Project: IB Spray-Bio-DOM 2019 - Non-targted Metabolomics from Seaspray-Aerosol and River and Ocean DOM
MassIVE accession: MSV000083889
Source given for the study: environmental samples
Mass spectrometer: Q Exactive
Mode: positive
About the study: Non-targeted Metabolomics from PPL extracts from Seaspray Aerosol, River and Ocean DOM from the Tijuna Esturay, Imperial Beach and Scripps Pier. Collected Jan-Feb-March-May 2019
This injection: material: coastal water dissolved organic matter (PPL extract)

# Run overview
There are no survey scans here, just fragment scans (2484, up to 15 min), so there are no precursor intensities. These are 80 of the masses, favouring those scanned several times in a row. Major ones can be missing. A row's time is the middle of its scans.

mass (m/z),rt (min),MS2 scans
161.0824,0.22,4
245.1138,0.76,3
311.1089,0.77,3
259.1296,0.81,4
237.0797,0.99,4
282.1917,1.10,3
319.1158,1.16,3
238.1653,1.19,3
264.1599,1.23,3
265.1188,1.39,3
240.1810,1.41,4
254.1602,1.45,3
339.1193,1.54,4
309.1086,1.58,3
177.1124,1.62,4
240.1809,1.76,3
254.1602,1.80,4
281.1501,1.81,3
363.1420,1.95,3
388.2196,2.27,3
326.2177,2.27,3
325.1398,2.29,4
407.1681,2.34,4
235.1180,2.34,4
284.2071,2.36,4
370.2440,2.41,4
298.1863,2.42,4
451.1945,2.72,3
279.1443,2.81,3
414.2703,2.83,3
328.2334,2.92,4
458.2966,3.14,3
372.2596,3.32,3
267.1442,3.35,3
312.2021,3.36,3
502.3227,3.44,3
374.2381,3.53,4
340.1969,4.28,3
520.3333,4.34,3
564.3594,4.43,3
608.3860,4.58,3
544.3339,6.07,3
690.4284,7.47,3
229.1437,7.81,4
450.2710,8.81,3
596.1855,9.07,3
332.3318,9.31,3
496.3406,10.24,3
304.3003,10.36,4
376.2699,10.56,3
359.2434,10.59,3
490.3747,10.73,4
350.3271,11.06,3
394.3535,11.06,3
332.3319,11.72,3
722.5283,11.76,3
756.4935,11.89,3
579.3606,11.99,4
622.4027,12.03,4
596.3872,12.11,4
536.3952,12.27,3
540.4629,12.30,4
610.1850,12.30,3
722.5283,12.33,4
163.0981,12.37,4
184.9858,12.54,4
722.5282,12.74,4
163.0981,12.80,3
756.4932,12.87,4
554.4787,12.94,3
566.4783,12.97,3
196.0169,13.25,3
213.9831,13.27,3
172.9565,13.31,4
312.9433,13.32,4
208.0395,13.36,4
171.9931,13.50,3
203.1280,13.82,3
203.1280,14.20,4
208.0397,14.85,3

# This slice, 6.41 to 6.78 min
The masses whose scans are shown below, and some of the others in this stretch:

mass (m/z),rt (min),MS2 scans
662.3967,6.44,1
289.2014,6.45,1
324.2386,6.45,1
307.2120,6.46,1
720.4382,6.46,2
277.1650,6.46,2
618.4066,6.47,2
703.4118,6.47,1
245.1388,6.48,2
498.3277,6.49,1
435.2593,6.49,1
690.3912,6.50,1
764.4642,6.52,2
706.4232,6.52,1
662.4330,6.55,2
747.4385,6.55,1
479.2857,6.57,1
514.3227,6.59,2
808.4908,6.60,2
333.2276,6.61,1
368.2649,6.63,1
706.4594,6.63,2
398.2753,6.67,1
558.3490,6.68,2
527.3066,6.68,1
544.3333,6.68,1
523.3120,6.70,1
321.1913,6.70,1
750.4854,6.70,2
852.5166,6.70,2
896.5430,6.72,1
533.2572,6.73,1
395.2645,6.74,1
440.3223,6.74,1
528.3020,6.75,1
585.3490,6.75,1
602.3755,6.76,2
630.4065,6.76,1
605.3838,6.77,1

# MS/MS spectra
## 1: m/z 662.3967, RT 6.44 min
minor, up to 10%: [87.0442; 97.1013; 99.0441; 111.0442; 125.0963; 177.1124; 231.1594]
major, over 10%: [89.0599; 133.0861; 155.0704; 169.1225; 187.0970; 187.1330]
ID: Candidate ion formulas, none certain: C29H60NO15+ 0.86. Top candidate: [M+NH4]+ of C29H56O15. If C29H60NO15+: assigned ions: 187.1330 C10H19O3+, 187.0970 C9H15O4+, 177.1124 C8H17O4+, 169.1225 C10H17O2+, 155.0704 C8H11O3+, 125.0963 C8H13O+, 97.1013 C7H13+, 89.0599 C4H9O2+, 87.0442 C4H7O2+.

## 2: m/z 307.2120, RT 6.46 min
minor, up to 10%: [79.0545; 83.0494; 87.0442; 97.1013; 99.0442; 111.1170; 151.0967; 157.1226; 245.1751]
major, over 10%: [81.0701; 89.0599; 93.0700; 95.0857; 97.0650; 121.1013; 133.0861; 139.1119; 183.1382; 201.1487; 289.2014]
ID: Ion C15H31O6+, likely [M+H]+ of C15H30O6; structure open. Estimated probability 1.00.
Fragment ions:
79.0545 = C6H7+
81.0701 = C6H9+
83.0494 = C5H7O+
89.0599 = C4H9O2+
93.0700 = C7H9+
95.0857 = C7H11+
97.0650 = C6H9O+
97.1013 = C7H13+
99.0442 = C5H7O2+
111.1170 = C8H15+
121.1013 = C9H13+
139.1119 = C9H15O+
151.0967 = C6H15O4+
157.1226 = C9H17O2+
201.1487 = C11H21O3+
245.1751 = C13H25O4+ loss of C2H6O2
289.2014 = C15H29O5+ loss of H2O

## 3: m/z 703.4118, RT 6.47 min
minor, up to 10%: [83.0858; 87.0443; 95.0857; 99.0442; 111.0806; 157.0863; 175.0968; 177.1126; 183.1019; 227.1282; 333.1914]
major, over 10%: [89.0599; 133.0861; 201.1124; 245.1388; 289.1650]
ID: The ion is C32H63O16+. Estimated probability 0.93.
Fragment ions:
83.0858 = C6H11+
87.0443 = C4H7O2+
89.0599 = C4H9O2+
99.0442 = C5H7O2+
111.0806 = C7H11O+
183.1019 = C10H15O3+
201.1124 = C10H17O4+
245.1388 = C12H21O5+
289.1650 = C14H25O6+
333.1914 = C16H29O7+

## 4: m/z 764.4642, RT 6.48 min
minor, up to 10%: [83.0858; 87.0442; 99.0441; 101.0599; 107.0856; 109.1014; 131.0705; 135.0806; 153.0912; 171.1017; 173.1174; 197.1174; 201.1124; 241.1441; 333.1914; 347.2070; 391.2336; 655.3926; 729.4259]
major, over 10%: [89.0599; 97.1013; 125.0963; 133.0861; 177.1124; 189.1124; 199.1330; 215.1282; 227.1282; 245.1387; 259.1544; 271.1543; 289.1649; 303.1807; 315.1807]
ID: Ion C34H70NO17+, likely [M+NH4]+ of C34H66O17; structure open. Estimated probability 0.87.
Fragment ions:
83.0858 = C6H11+
87.0442 = C4H7O2+
89.0599 = C4H9O2+
97.1013 = C7H13+
99.0441 = C5H7O2+
107.0856 = C8H11+
109.1014 = C8H13+
125.0963 = C8H13O+
177.1124 = C8H17O4+
189.1124 = C9H17O4+
197.1174 = C11H17O3+
199.1330 = C11H19O3+
201.1124 = C10H17O4+
215.1282 = C11H19O4+
227.1282 = C12H19O4+
245.1387 = C12H21O5+
259.1544 = C13H23O5+
271.1543 = C14H23O5+
289.1649 = C14H25O6+
303.1807 = C15H27O6+
315.1807 = C16H27O6+
347.2070 = C17H31O7+

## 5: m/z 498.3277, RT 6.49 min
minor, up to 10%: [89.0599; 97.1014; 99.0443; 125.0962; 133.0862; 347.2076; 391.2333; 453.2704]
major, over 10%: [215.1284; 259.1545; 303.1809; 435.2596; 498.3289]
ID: Ion C23H48NO10+, likely [M+NH4]+ of C23H44O10; structure open. Estimated probability 0.76.
Fragment ions:
89.0599 = C4H9O2+
215.1284 = C11H19O4+
259.1545 = C13H23O5+
435.2596 = C21H39O9+
498.3289 = precursor

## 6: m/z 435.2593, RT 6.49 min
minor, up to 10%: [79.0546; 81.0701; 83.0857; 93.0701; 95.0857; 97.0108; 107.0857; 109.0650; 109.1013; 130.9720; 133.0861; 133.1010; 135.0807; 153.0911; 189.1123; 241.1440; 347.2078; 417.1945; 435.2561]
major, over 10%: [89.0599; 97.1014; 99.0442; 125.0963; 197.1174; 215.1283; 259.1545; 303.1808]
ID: Ion C21H39O9+, likely [M+H]+ of C21H38O9; structure open. Estimated probability 0.87.
Fragment ions:
83.0857 = C6H11+
89.0599 = C4H9O2+
97.1014 = C7H13+
99.0442 = C5H7O2+
107.0857 = C8H11+
125.0963 = C8H13O+
135.0807 = C9H11O+
189.1123 = C9H17O4+
197.1174 = C11H17O3+
215.1283 = C11H19O4+
241.1440 = C13H21O4+
259.1545 = C13H23O5+
303.1808 = C15H27O6+
347.2078 = C17H31O7+ loss of C4H8O2
435.2561 = precursor
Ranked candidates for C21H38O9 [M+H]+:
O=C1CCCCCCCC(=O)OCCOCCOCCOCCOCCOCCO1 (in silico), p=0.17
not listed, p=0.83

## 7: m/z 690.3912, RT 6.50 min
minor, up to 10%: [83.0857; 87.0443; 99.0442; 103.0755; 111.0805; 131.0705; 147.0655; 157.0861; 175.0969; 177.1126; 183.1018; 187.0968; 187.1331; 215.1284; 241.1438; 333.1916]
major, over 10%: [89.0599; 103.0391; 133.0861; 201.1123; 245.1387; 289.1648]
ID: Ion C30H60NO16+, likely [M+NH4]+ of C30H56O16; structure open. Estimated probability 0.98.
Fragment ions:
83.0857 = C6H11+
87.0443 = C4H7O2+
89.0599 = C4H9O2+
103.0391 = C4H7O3+
103.0755 = C5H11O2+
183.1018 = C10H15O3+
201.1123 = C10H17O4+
245.1387 = C12H21O5+
289.1648 = C14H25O6+
333.1916 = C16H29O7+
Ranked candidates for C30H56O16 [M+NH4]+:
O=C(O)CCCCCCC(=O)OCCOCCOCCOCCOCCOCCOCCOCCOCCOCCOCC(=O)O (in silico), p=0.16
not listed, p=0.84

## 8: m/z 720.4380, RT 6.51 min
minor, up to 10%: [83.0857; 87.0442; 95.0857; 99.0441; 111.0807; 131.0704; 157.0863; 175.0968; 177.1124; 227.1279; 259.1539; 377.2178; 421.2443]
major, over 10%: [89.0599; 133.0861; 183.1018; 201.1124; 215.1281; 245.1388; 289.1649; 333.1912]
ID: Ion C32H66NO16+, likely [M+NH4]+ of C32H62O16; structure open. Estimated probability 0.89.
Fragment ions:
83.0857 = C6H11+
87.0442 = C4H7O2+
89.0599 = C4H9O2+
99.0441 = C5H7O2+
111.0807 = C7H11O+
177.1124 = C8H17O4+
183.1018 = C10H15O3+
201.1124 = C10H17O4+
215.1281 = C11H19O4+
245.1388 = C12H21O5+
289.1649 = C14H25O6+
333.1912 = C16H29O7+
377.2178 = C18H33O8+
Ranked candidates for C32H62O16 [M+NH4]+:
O=C(CCCCCCC(=O)OCCOCCOCCOCCOCCOCCO)OCCOCCOCCOCCOCCOCCO (in silico), p=0.08
O=C(O)CCCCCCC(=O)OCCOCCOCCOCCOCCOCCOCCOCCOCCOCCOCCOCCO (in silico), p=0.08
not listed, p=0.84

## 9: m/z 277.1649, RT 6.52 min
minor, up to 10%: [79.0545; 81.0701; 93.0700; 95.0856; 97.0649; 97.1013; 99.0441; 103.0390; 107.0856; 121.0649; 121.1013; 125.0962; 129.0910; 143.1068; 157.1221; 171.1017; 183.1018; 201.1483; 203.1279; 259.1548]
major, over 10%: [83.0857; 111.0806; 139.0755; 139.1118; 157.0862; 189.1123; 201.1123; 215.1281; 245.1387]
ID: [M+H]+ of C13H24O6; a weak lead is 9-[2-(2-hydroxyethoxy)ethoxy]-9-oxononanoic acid, O=C(O)CCCCCCCC(=O)OCCOCCO or something close to it. Estimated probability 0.51.
Fragment ions:
83.0857 = C6H11+
93.0700 = C7H9+
95.0856 = C7H11+
111.0806 = C7H11O+
121.1013 = C9H13+
125.0962 = C8H13O+
139.0755 = C8H11O2+
139.1118 = C9H15O+
143.1068 = C8H15O2+
157.0862 = C8H13O3+
183.1018 = C10H15O3+
189.1123 = C9H17O4+ loss of C4H8O2
201.1123 = C10H17O4+ loss of C3H8O2
201.1483 = C11H21O3+ loss of C2H4O3
215.1281 = C11H19O4+ loss of C2H6O2
245.1387 = C12H21O5+ loss of CH4O
Ranked candidates for C13H24O6 [M+H]+:
9-[2-(2-hydroxyethoxy)ethoxy]-9-oxononanoic acid, O=C(O)CCCCCCCC(=O)OCCOCCO, p=0.22
not listed, p=0.78

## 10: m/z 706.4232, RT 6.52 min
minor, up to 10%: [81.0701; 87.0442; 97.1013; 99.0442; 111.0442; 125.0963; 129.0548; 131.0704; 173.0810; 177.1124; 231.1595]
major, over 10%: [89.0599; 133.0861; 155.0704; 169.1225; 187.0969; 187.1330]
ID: Candidate ion formulas, none certain: C31H64NO16+ 0.53. Top candidate: [M+NH4]+ of C31H60O16. If C31H64NO16+: fragment formulas: 187.1330 C10H19O3+, 187.0969 C9H15O4+, 177.1124 C8H17O4+, 169.1225 C10H17O2+, 155.0704 C8H11O3+, 125.0963 C8H13O+, 111.0442 C6H7O2+, 99.0442 C5H7O2+, 97.1013 C7H13+, 89.0599 C4H9O2+, 87.0442 C4H7O2+.

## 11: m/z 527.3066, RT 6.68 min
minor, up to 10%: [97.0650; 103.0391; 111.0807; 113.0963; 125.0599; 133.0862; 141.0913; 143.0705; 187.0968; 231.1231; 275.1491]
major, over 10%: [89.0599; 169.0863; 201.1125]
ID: The ion is C24H47O12+. This ion alone may not settle the call. Estimated probability 0.97.
Fragment ions:
89.0599 = C4H9O2+
125.0599 = C7H9O2+
143.0705 = C7H11O3+
169.0863 = C9H13O3+
187.0968 = C9H15O4+
201.1125 = C10H17O4+

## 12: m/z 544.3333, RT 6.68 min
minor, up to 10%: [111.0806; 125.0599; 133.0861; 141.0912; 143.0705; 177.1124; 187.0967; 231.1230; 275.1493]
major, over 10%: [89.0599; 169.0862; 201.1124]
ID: [M+NH4]+ of C24H46O12; a weak lead is COCCOCCOCCOCCOCCOC(=O)CCCCC(=O)OCCOCCOCCOC or something close to it. Estimated probability 0.51.
Fragment ions:
89.0599 = C4H9O2+
125.0599 = C7H9O2+
143.0705 = C7H11O3+
169.0862 = C9H13O3+
187.0967 = C9H15O4+
201.1124 = C10H17O4+

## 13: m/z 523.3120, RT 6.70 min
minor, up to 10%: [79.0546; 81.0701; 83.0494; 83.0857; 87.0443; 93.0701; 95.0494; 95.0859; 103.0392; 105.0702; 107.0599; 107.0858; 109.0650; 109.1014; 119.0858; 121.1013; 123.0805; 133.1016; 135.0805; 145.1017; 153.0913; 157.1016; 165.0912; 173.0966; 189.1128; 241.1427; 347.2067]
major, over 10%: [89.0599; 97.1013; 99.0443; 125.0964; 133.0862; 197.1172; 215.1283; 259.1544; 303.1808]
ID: The ion is C25H47O11+. This ion alone may not settle the call. Estimated probability 0.93.
Fragment ions:
79.0546 = C6H7+
81.0701 = C6H9+
83.0494 = C5H7O+
83.0857 = C6H11+
87.0443 = C4H7O2+
89.0599 = C4H9O2+
93.0701 = C7H9+
95.0494 = C6H7O+
95.0859 = C7H11+
97.1013 = C7H13+
99.0443 = C5H7O2+
103.0392 = C4H7O3+
105.0702 = C8H9+
107.0858 = C8H11+
109.0650 = C7H9O+
109.1014 = C8H13+
119.0858 = C9H11+
121.1013 = C9H13+
123.0805 = C8H11O+
125.0964 = C8H13O+
135.0805 = C9H11O+
145.1017 = C11H13+
153.0913 = C9H13O2+
189.1128 = C9H17O4+
197.1172 = C11H17O3+
215.1283 = C11H19O4+
259.1544 = C13H23O5+
303.1808 = C15H27O6+
347.2067 = C17H31O7+

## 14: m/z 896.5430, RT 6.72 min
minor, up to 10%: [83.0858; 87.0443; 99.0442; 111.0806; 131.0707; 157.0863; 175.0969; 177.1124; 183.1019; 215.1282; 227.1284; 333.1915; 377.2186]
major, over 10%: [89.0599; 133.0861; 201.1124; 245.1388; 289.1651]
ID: Small ions: 89.0599 C4H9O2+, 87.0443 C4H7O2+, 83.0858 C6H11+. Commonly read as 89.0599 (polyethylene glycol unit), though other structures fit.

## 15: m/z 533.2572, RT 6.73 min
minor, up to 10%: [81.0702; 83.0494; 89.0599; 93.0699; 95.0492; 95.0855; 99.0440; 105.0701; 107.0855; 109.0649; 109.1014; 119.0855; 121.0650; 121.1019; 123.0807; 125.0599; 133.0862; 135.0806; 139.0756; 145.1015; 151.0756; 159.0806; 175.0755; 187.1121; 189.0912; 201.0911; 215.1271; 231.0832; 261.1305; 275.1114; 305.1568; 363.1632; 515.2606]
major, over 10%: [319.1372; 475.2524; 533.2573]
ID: Ion C23H42NaO12+, likely [M+Na]+ of C23H42O12; structure open. Estimated probability 0.89. Likely class: Carboxylic acids and derivatives. A better scan would help confirm this.
Fragment ions:
81.0702 = C6H9+
83.0494 = C5H7O+
89.0599 = C4H9O2+
93.0699 = C7H9+
95.0492 = C6H7O+
95.0855 = C7H11+
99.0440 = C5H7O2+
105.0701 = C8H9+
107.0855 = C8H11+
109.0649 = C7H9O+
109.1014 = C8H13+
119.0855 = C9H11+
121.0650 = C8H9O+
121.1019 = C9H13+
123.0807 = C8H11O+
125.0599 = C7H9O2+
135.0806 = C9H11O+
139.0756 = C8H11O2+
145.1015 = C11H13+
151.0756 = C9H11O2+
159.0806 = C11H11O+
175.0755 = C11H11O2+
187.1121 = C13H15O+
189.0912 = C12H13O2+
201.0911 = C13H13O2+
261.1305 = C10H22NaO6+
275.1114 = C10H20NaO7+
305.1568 = C12H26NaO7+
319.1372 = C12H24NaO8+
363.1632 = C14H28NaO9+
475.2524 = C21H40NaO10+ loss of C2H2O2
533.2573 = precursor

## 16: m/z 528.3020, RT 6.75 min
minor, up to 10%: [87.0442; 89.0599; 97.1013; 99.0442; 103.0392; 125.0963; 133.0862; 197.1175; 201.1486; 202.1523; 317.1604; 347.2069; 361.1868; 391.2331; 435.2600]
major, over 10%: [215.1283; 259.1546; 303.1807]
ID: Elutes with scan 15, and the two masses fit one molecule, C23H42O12, as [M+Na]+ there and [M+NH4]+ here. The ion is then C23H46NO12+.
Fragment ions:
89.0599 = C4H9O2+
97.1013 = C7H13+
103.0392 = C4H7O3+
125.0963 = C8H13O+
215.1283 = C11H19O4+
259.1546 = C13H23O5+
303.1807 = C15H27O6+
347.2069 = C17H31O7+

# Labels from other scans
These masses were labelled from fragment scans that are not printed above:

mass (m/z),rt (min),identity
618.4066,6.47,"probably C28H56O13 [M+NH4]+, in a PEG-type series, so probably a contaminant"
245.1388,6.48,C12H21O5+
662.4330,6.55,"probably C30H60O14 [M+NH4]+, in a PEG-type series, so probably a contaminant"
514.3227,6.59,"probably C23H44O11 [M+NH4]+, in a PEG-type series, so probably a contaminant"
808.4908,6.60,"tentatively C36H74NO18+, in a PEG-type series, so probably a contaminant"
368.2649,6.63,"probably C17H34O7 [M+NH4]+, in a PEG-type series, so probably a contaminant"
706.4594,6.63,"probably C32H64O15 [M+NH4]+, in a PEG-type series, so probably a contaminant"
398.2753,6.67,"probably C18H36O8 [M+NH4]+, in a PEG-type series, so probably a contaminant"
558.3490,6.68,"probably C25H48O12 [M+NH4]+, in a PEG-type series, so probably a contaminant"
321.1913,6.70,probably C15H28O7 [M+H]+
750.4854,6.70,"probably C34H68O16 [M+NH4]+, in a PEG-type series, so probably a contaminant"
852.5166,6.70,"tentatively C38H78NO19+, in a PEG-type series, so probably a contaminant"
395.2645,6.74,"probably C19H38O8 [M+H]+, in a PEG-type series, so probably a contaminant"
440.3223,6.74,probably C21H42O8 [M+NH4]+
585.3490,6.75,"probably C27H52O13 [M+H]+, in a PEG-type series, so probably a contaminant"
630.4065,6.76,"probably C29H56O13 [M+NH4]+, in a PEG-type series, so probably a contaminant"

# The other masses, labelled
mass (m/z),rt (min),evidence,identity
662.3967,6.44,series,"probably an ethoxylated polymer, one of a series with steps of C2H4O"
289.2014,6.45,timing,"probably [M+H-H2O]+ of the molecule that gives 307.2120 (C15H30O6), in a PEG-type series, so probably a contaminant"
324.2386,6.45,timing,"probably [M+NH4]+ of the molecule that gives 307.2120 (C15H30O6), in a PEG-type series, so probably a contaminant"
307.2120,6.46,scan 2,"probably C15H30O6 [M+H]+, in a PEG-type series, so probably a contaminant"
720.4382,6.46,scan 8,"probably C32H62O16 [M+NH4]+, in a PEG-type series, so probably a contaminant"
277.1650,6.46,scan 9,"tentatively 9-[2-(2-hydroxyethoxy)ethoxy]-9-oxononanoic acid or an isomer, C13H24O6 [M+H]+, usually a lab contaminant"
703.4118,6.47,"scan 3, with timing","probably [M+H]+ of the molecule that gives 720.4382 (C32H62O16), in a PEG-type series, so probably a contaminant"
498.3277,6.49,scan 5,"probably C23H44O10 [M+NH4]+, in a PEG-type series, so probably a contaminant"
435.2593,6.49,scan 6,"probably C21H38O9 [M+H]+, in a PEG-type series, so probably a contaminant"
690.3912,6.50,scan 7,probably C30H56O16 [M+NH4]+
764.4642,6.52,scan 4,"probably C34H66O17 [M+NH4]+, in a PEG-type series, so probably a contaminant"
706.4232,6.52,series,"probably an ethoxylated polymer, one of a series with steps of C2H4O"
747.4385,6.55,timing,"probably [M+H]+ of the molecule that gives 764.4642 (C34H66O17), in a PEG-type series, so probably a contaminant"
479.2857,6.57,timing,"probably [M+H-H2O]+ of the molecule that gives 514.3227 (C23H44O11), in a PEG-type series, so probably a contaminant"
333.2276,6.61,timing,"probably [M+H-H2O]+ of the molecule that gives 368.2649 (C17H34O7), in a PEG-type series, so probably a contaminant"
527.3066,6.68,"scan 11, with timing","probably [M+H]+ of the molecule that gives 544.3333 (tentatively COCCOCCOCCOCCOCCOC(=O)CCCCC(=O)OCCOCCOCCOC or an isomer), usually a lab contaminant"
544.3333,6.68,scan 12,"tentatively COCCOCCOCCOCCOCCOC(=O)CCCCC(=O)OCCOCCOCCOC or an isomer, C24H46O12 [M+NH4]+, usually a lab contaminant"
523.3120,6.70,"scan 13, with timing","probably [M+H-H2O]+ of the molecule that gives 558.3490 (C25H48O12), in a PEG-type series, so probably a contaminant"
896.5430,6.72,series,"probably an ethoxylated polymer, one of a series with steps of C2H4O"
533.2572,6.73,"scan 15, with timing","probably [M+Na]+ of the molecule that gives 528.3020 (C23H42O12), in a PEG-type series, so probably a contaminant"
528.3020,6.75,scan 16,"probably C23H42O12 [M+NH4]+, in a PEG-type series, so probably a contaminant"
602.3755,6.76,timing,"probably [M+NH4]+ of the molecule that gives 585.3490 (C27H52O13), in a PEG-type series, so probably a contaminant"
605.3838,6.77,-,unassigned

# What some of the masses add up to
- At 6.46 min, 3 masses probably come from one molecule, C15H30O6, in a PEG-type series, so probably a contaminant: 307.2120 [M+H]+, 324.2386 [M+NH4]+ and 289.2014 [M+H-H2O]+.
- At 6.46 min, 2 masses probably come from one molecule, C32H62O16, in a PEG-type series, so probably a contaminant: 720.4382 [M+NH4]+ and 703.4118 [M+H]+.
- At 6.52 min, 2 masses probably come from one molecule, C34H66O17, in a PEG-type series, so probably a contaminant: 764.4642 [M+NH4]+ and 747.4385 [M+H]+.
- At 6.59 min, 2 masses probably come from one molecule, C23H44O11, in a PEG-type series, so probably a contaminant: 514.3227 [M+NH4]+ and 479.2857 [M+H-H2O]+.
- At 6.63 min, 2 masses probably come from one molecule, C17H34O7, in a PEG-type series, so probably a contaminant: 368.2649 [M+NH4]+ and 333.2276 [M+H-H2O]+.
- At 6.68 min, 2 masses probably come from one molecule, C25H48O12, in a PEG-type series, so probably a contaminant: 558.3490 [M+NH4]+ and 523.3120 [M+H-H2O]+.
- At 6.68 min, 2 masses probably come from one molecule, tentatively COCCOCCOCCOCCOCCOC(=O)CCCCC(=O)OCCOCCOCCOC or an isomer (C24H46O12), usually a lab contaminant: 544.3333 [M+NH4]+ and 527.3066 [M+H]+.
- At 6.75 min, 2 masses probably come from one molecule, C23H42O12, in a PEG-type series, so probably a contaminant: 528.3020 [M+NH4]+ and 533.2572 [M+Na]+.
- At 6.75 min, 2 masses probably come from one molecule, C27H52O13, in a PEG-type series, so probably a contaminant: 585.3490 [M+H]+ and 602.3755 [M+NH4]+.